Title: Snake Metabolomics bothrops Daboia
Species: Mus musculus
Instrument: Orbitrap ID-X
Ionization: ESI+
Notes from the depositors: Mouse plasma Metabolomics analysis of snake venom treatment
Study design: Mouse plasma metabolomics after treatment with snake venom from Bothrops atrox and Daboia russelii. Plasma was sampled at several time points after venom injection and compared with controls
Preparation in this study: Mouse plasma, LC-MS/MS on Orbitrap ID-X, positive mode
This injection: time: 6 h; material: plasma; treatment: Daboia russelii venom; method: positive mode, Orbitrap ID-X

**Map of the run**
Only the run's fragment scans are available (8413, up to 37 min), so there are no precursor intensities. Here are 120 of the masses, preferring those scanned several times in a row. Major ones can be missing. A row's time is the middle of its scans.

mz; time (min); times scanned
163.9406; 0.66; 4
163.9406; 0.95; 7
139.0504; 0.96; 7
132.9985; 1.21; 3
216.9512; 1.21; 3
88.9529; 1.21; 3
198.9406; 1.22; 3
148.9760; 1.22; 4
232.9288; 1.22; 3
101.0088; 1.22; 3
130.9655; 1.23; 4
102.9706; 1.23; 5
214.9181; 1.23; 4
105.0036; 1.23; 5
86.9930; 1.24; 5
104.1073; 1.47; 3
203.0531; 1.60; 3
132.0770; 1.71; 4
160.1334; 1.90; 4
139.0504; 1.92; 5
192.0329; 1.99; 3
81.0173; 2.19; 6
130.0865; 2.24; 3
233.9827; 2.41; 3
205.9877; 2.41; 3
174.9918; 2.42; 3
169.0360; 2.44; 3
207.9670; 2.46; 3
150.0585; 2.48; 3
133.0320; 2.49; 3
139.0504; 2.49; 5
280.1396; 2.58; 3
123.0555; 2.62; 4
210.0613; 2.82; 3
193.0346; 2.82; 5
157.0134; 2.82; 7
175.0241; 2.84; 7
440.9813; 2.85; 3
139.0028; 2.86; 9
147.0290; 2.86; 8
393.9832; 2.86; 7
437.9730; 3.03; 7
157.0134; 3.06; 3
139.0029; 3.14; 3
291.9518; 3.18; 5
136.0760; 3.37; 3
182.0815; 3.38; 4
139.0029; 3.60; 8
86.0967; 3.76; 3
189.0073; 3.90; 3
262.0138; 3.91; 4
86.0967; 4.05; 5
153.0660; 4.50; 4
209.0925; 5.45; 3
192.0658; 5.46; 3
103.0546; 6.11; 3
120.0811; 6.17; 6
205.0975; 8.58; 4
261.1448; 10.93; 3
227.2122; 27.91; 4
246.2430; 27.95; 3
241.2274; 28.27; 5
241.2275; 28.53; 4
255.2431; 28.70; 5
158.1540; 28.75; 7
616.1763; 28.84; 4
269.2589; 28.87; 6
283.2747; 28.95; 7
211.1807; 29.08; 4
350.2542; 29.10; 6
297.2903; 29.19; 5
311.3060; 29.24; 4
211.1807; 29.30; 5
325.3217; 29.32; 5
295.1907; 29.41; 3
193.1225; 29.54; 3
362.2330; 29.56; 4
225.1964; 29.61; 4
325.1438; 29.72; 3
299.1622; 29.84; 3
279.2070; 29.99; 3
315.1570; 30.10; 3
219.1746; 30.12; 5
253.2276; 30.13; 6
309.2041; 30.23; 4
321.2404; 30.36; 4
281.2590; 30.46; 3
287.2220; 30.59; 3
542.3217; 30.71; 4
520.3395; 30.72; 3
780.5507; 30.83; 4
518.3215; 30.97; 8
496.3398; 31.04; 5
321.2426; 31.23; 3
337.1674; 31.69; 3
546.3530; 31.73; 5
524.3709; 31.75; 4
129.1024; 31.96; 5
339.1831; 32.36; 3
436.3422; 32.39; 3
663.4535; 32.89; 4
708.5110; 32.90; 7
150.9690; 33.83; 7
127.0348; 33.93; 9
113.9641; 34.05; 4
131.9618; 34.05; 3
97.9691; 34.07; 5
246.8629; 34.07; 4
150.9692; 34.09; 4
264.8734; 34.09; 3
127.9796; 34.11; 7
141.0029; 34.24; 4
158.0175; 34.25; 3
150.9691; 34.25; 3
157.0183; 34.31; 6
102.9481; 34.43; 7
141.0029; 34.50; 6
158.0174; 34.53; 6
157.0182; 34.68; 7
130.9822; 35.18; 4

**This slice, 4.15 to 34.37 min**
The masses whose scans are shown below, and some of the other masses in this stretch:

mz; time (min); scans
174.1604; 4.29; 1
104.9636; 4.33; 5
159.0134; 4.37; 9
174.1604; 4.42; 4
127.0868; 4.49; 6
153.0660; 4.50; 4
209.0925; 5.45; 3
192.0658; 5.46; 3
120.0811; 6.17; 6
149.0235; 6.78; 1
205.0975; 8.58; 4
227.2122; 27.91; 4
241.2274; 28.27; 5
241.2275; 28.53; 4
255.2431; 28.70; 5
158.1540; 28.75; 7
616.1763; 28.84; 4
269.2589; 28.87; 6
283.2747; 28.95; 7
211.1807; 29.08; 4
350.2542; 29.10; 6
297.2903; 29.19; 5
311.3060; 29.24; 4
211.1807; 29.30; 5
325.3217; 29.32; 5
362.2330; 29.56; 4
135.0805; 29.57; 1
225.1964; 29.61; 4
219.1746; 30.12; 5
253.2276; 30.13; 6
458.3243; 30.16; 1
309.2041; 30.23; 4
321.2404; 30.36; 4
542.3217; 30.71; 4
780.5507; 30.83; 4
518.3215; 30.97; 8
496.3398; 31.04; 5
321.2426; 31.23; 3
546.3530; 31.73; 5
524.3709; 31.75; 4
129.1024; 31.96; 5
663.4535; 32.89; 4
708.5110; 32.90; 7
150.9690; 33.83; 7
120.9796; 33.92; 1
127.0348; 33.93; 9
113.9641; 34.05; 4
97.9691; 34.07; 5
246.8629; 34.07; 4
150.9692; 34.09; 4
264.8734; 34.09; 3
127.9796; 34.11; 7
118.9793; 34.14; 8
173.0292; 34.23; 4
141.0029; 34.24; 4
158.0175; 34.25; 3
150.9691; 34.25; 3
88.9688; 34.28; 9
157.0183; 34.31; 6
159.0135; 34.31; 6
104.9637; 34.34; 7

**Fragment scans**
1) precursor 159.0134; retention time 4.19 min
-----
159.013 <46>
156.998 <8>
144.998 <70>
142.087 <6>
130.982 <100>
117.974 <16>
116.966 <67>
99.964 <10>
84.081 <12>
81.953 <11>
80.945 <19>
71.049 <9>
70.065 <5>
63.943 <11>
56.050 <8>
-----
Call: Reads as inorganic or metal-containing ion.

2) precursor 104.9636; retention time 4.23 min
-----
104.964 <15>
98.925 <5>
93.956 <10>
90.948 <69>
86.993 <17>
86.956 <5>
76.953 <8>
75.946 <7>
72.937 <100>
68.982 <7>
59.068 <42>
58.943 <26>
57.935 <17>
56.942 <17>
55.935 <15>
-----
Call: Reads as inorganic or metal-containing ion.

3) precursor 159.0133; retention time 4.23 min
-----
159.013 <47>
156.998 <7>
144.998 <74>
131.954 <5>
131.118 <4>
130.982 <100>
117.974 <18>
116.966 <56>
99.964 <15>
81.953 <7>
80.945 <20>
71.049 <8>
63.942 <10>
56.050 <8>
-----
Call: Reads as inorganic or metal-containing ion.

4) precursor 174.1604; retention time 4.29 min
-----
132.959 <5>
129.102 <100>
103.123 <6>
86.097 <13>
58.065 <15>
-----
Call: Ion formula C8H20N3O+; adduct and structure open.
Fragment ions: 129.102 C6H13N2O+; 103.123 C5H15N2+; 86.097 C5H12N+; 58.065 C3H8N+

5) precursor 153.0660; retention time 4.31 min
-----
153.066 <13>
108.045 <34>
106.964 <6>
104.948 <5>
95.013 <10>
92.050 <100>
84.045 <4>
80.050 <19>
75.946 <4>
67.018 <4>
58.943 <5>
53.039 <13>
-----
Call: C7H8N2O2, [M+H]+: Cn1ccc(=O)c(C(=N)O)c1 or an isomer (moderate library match). (Organoheterocyclic compounds / Pyridines and derivatives).
Fragment ions: 153.066 C7H9N2O2+ precursor; 108.045 C6H6NO+; 95.013 C5H3O2+; 92.050 C6H6N+; 84.045 C4H6NO+; 80.050 C5H6N+; 67.018 C4H3O+; 53.039 C4H5+

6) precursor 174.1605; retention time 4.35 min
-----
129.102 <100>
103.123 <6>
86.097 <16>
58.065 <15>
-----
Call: Ion formula C8H20N3O+; adduct and structure open.
Fragment ions: 129.102 C6H13N2O+; 103.123 C5H15N2+; 86.097 C5H12N+; 58.065 C3H8N+

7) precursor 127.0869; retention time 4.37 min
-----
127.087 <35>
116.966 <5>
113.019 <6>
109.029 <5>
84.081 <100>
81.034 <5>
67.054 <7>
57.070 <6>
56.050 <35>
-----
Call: Likely formula C6H10N2O ([M+H]+, ion C6H11N2O+).
Fragment ions: 127.087 C6H11N2O+ precursor; 84.081 C5H10N+; 81.034 C5H5O+; 67.054 C5H7+; 57.070 C4H9+; 56.050 C3H6N+
Ranked candidates for C6H10N2O [M+H]+: C=CC1NC(=O)NC1C (in silico) 0.14; 4-ethyl-5,6-dihydro-1H-pyrimidin-2-one, CCC1=NC(=O)NCC1 0.10; 5-ethyl-3,4-dihydro-1H-pyrimidin-2-one, CCC1=CNC(=O)NC1 0.06; 5-ethyl-4-methyl-1,3-oxazol-2-amine, CCc1oc(N)nc1C 0.04; 4-ethyl-5-methyl-1,3-oxazol-2-amine, CCc1nc(N)oc1C 0.04; other 0.62

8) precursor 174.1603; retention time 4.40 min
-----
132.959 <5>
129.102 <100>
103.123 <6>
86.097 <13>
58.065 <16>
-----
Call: Ion formula C8H20N3O+; adduct and structure open.
Fragment ions: 129.102 C6H13N2O+; 103.123 C5H15N2+; 86.097 C5H12N+; 58.065 C3H8N+

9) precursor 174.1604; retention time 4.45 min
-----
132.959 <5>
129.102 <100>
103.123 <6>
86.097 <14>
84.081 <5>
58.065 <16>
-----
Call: Ion formula C8H20N3O+; adduct and structure open.
Fragment ions: 129.102 C6H13N2O+; 103.123 C5H15N2+; 86.097 C5H12N+; 84.081 C5H10N+; 58.065 C3H8N+

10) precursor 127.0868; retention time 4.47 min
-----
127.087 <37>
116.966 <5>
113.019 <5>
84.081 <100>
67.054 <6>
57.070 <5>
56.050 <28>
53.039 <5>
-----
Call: Likely formula C6H10N2O ([M+H]+, ion C6H11N2O+).
Fragment ions: 127.087 C6H11N2O+ precursor; 84.081 C5H10N+; 67.054 C5H7+; 57.070 C4H9+; 56.050 C3H6N+; 53.039 C4H5+
Ranked candidates for C6H10N2O [M+H]+: C=CC1NC(=O)NC1C (in silico) 0.14; 4-ethyl-5,6-dihydro-1H-pyrimidin-2-one, CCC1=NC(=O)NCC1 0.10; 5-ethyl-3,4-dihydro-1H-pyrimidin-2-one, CCC1=CNC(=O)NC1 0.06; 5-ethyl-4-methyl-1,3-oxazol-2-amine, CCc1oc(N)nc1C 0.04; 4-ethyl-5-methyl-1,3-oxazol-2-amine, CCc1nc(N)oc1C 0.04; other 0.62

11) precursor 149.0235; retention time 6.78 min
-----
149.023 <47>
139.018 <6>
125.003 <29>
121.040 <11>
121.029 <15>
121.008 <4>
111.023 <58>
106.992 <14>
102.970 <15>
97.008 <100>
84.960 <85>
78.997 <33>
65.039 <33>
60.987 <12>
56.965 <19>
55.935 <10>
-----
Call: Ion formula probably C8H5O3+. Much of the strong signal is not assigned to this ion.

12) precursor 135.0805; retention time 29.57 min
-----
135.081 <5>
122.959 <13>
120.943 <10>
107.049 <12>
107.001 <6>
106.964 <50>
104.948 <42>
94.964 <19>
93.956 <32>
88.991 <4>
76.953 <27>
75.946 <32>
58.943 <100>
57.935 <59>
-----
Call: Ion formula probably C9H11O+. Much of the strong signal is not assigned to this ion.

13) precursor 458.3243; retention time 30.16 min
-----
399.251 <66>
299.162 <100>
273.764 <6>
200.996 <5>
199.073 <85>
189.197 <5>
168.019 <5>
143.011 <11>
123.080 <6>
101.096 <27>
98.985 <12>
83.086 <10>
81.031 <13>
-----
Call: Losses from the precursor: C3H9N to 399.251. Candidate ion formulas, none certain: C26H45NNaO4+, score 0.09.

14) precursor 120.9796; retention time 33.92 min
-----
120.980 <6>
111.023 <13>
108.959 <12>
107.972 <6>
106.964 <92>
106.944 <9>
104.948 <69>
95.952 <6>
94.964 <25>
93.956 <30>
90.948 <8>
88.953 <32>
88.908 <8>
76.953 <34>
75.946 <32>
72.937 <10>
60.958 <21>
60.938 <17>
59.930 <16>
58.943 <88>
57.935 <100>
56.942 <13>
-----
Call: Reads as inorganic or metal-containing ion.

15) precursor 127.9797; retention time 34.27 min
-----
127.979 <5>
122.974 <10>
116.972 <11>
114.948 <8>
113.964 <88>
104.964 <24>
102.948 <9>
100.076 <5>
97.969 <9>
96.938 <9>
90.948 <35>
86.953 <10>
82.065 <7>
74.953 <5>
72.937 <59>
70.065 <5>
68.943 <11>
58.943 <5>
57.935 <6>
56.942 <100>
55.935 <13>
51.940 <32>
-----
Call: Reads as inorganic or metal-containing ion.

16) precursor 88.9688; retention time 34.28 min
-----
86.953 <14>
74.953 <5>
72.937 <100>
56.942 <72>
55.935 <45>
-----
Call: Reads as inorganic or metal-containing ion.

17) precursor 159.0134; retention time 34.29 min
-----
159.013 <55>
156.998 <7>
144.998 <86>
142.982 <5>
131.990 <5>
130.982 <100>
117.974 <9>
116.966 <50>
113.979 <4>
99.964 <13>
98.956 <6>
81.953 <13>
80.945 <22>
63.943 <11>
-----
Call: Reads as inorganic or metal-containing ion.

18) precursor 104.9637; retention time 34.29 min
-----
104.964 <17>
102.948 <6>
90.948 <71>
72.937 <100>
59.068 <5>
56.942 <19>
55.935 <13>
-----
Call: Reads as inorganic or metal-containing ion.

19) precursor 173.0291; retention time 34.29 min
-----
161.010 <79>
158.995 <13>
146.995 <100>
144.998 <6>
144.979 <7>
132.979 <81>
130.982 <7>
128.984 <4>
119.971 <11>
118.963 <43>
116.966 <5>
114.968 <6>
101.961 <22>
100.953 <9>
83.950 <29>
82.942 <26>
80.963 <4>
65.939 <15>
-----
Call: Reads as inorganic or metal-containing ion.

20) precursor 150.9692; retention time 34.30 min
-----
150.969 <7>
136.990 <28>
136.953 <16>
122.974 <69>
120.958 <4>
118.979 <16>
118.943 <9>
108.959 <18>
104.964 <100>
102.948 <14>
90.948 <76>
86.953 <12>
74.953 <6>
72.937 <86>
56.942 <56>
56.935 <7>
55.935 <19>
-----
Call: Reads as inorganic or metal-containing ion.

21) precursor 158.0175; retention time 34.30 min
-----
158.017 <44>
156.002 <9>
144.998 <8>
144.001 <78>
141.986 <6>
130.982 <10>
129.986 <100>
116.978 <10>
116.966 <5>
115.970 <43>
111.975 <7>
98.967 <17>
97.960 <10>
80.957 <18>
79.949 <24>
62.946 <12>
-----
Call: Reads as inorganic or metal-containing ion.

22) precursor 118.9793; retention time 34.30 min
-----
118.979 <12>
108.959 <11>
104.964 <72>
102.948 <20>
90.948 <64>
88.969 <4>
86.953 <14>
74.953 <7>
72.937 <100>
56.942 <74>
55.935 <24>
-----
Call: Reads as inorganic or metal-containing ion.

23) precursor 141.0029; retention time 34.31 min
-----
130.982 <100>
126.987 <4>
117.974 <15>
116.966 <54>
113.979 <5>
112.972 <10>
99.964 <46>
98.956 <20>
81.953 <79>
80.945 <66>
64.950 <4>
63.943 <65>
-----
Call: Reads as inorganic or metal-containing ion.

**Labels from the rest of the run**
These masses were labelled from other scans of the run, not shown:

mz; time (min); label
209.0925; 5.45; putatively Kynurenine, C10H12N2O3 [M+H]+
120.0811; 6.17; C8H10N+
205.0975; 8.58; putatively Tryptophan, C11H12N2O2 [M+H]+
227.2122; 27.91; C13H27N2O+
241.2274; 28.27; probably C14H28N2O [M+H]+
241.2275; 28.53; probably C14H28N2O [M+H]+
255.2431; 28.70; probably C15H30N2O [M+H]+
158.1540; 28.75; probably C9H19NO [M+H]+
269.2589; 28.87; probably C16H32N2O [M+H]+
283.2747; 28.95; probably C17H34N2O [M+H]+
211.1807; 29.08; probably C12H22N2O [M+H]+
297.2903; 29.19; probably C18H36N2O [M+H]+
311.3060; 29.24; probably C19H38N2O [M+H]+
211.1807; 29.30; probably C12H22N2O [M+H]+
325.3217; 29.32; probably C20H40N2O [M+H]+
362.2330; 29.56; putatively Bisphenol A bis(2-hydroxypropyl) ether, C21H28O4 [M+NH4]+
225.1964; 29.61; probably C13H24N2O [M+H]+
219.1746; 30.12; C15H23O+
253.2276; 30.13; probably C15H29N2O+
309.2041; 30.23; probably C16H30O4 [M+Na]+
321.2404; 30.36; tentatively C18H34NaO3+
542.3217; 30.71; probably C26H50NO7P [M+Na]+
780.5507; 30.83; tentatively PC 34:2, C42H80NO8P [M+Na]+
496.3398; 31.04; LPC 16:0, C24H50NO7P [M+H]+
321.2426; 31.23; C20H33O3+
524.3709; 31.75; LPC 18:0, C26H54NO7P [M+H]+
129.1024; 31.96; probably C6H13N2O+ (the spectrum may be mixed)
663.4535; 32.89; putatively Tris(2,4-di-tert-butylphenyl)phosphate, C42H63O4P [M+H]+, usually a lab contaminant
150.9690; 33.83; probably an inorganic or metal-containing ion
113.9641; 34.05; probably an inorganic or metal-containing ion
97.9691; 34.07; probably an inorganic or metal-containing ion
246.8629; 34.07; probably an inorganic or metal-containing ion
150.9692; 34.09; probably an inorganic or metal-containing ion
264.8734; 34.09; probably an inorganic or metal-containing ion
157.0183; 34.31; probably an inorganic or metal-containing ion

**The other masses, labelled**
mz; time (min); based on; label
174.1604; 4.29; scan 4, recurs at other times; C8H20N3O+ (perhaps background, or a peak's tail)
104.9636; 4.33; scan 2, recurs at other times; probably an inorganic or metal-containing ion (perhaps background, or a peak's tail)
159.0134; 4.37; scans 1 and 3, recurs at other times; probably an inorganic or metal-containing ion (perhaps background, or a peak's tail)
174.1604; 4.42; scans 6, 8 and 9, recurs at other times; C8H20N3O+ (perhaps background, or a peak's tail)
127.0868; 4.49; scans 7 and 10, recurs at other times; probably C6H10N2O [M+H]+ (perhaps background, or a peak's tail)
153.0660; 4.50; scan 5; tentatively Cn1ccc(=O)c(C(=N)O)c1 or an isomer, C7H8N2O2 [M+H]+
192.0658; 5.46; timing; probably [M+H-NH3]+ of the molecule that gives 209.0925 (putatively Kynurenine)
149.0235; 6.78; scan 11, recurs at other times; tentatively C8H5O3+ (the spectrum may be mixed) (perhaps background, or a peak's tail)
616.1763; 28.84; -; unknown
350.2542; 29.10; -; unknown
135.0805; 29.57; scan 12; tentatively C9H11O+ (the spectrum may be mixed)
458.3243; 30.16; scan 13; unknown
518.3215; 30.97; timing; probably [M+Na]+ of the molecule that gives 496.3398 (LPC 16:0)
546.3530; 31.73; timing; probably [M+Na]+ of the molecule that gives 524.3709 (LPC 18:0)
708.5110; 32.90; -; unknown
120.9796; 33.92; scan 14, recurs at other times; probably an inorganic or metal-containing ion (perhaps background, or a peak's tail)
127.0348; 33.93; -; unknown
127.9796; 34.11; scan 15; probably an inorganic or metal-containing ion
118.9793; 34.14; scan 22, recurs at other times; probably an inorganic or metal-containing ion (perhaps background, or a peak's tail)
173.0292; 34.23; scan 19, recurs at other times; probably an inorganic or metal-containing ion (perhaps background, or a peak's tail)
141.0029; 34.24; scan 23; probably an inorganic or metal-containing ion
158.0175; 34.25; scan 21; probably an inorganic or metal-containing ion
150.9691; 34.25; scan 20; probably an inorganic or metal-containing ion
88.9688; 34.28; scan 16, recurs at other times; probably an inorganic or metal-containing ion (perhaps background, or a peak's tail)
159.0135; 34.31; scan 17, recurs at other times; probably an inorganic or metal-containing ion (perhaps background, or a peak's tail)
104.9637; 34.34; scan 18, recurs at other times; probably an inorganic or metal-containing ion (perhaps background, or a peak's tail)

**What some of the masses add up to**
- At 5.45 min, 2 masses probably come from one molecule, putatively Kynurenine (C10H12N2O3): 209.0925 [M+H]+ and 192.0658 [M+H-NH3]+.
- At 31.04 min, 2 masses probably come from one molecule, LPC 16:0 (C24H50NO7P): 496.3398 [M+H]+ and 518.3215 [M+Na]+.
- At 31.75 min, 2 masses probably come from one molecule, LPC 18:0 (C26H54NO7P): 524.3709 [M+H]+ and 546.3530 [M+Na]+.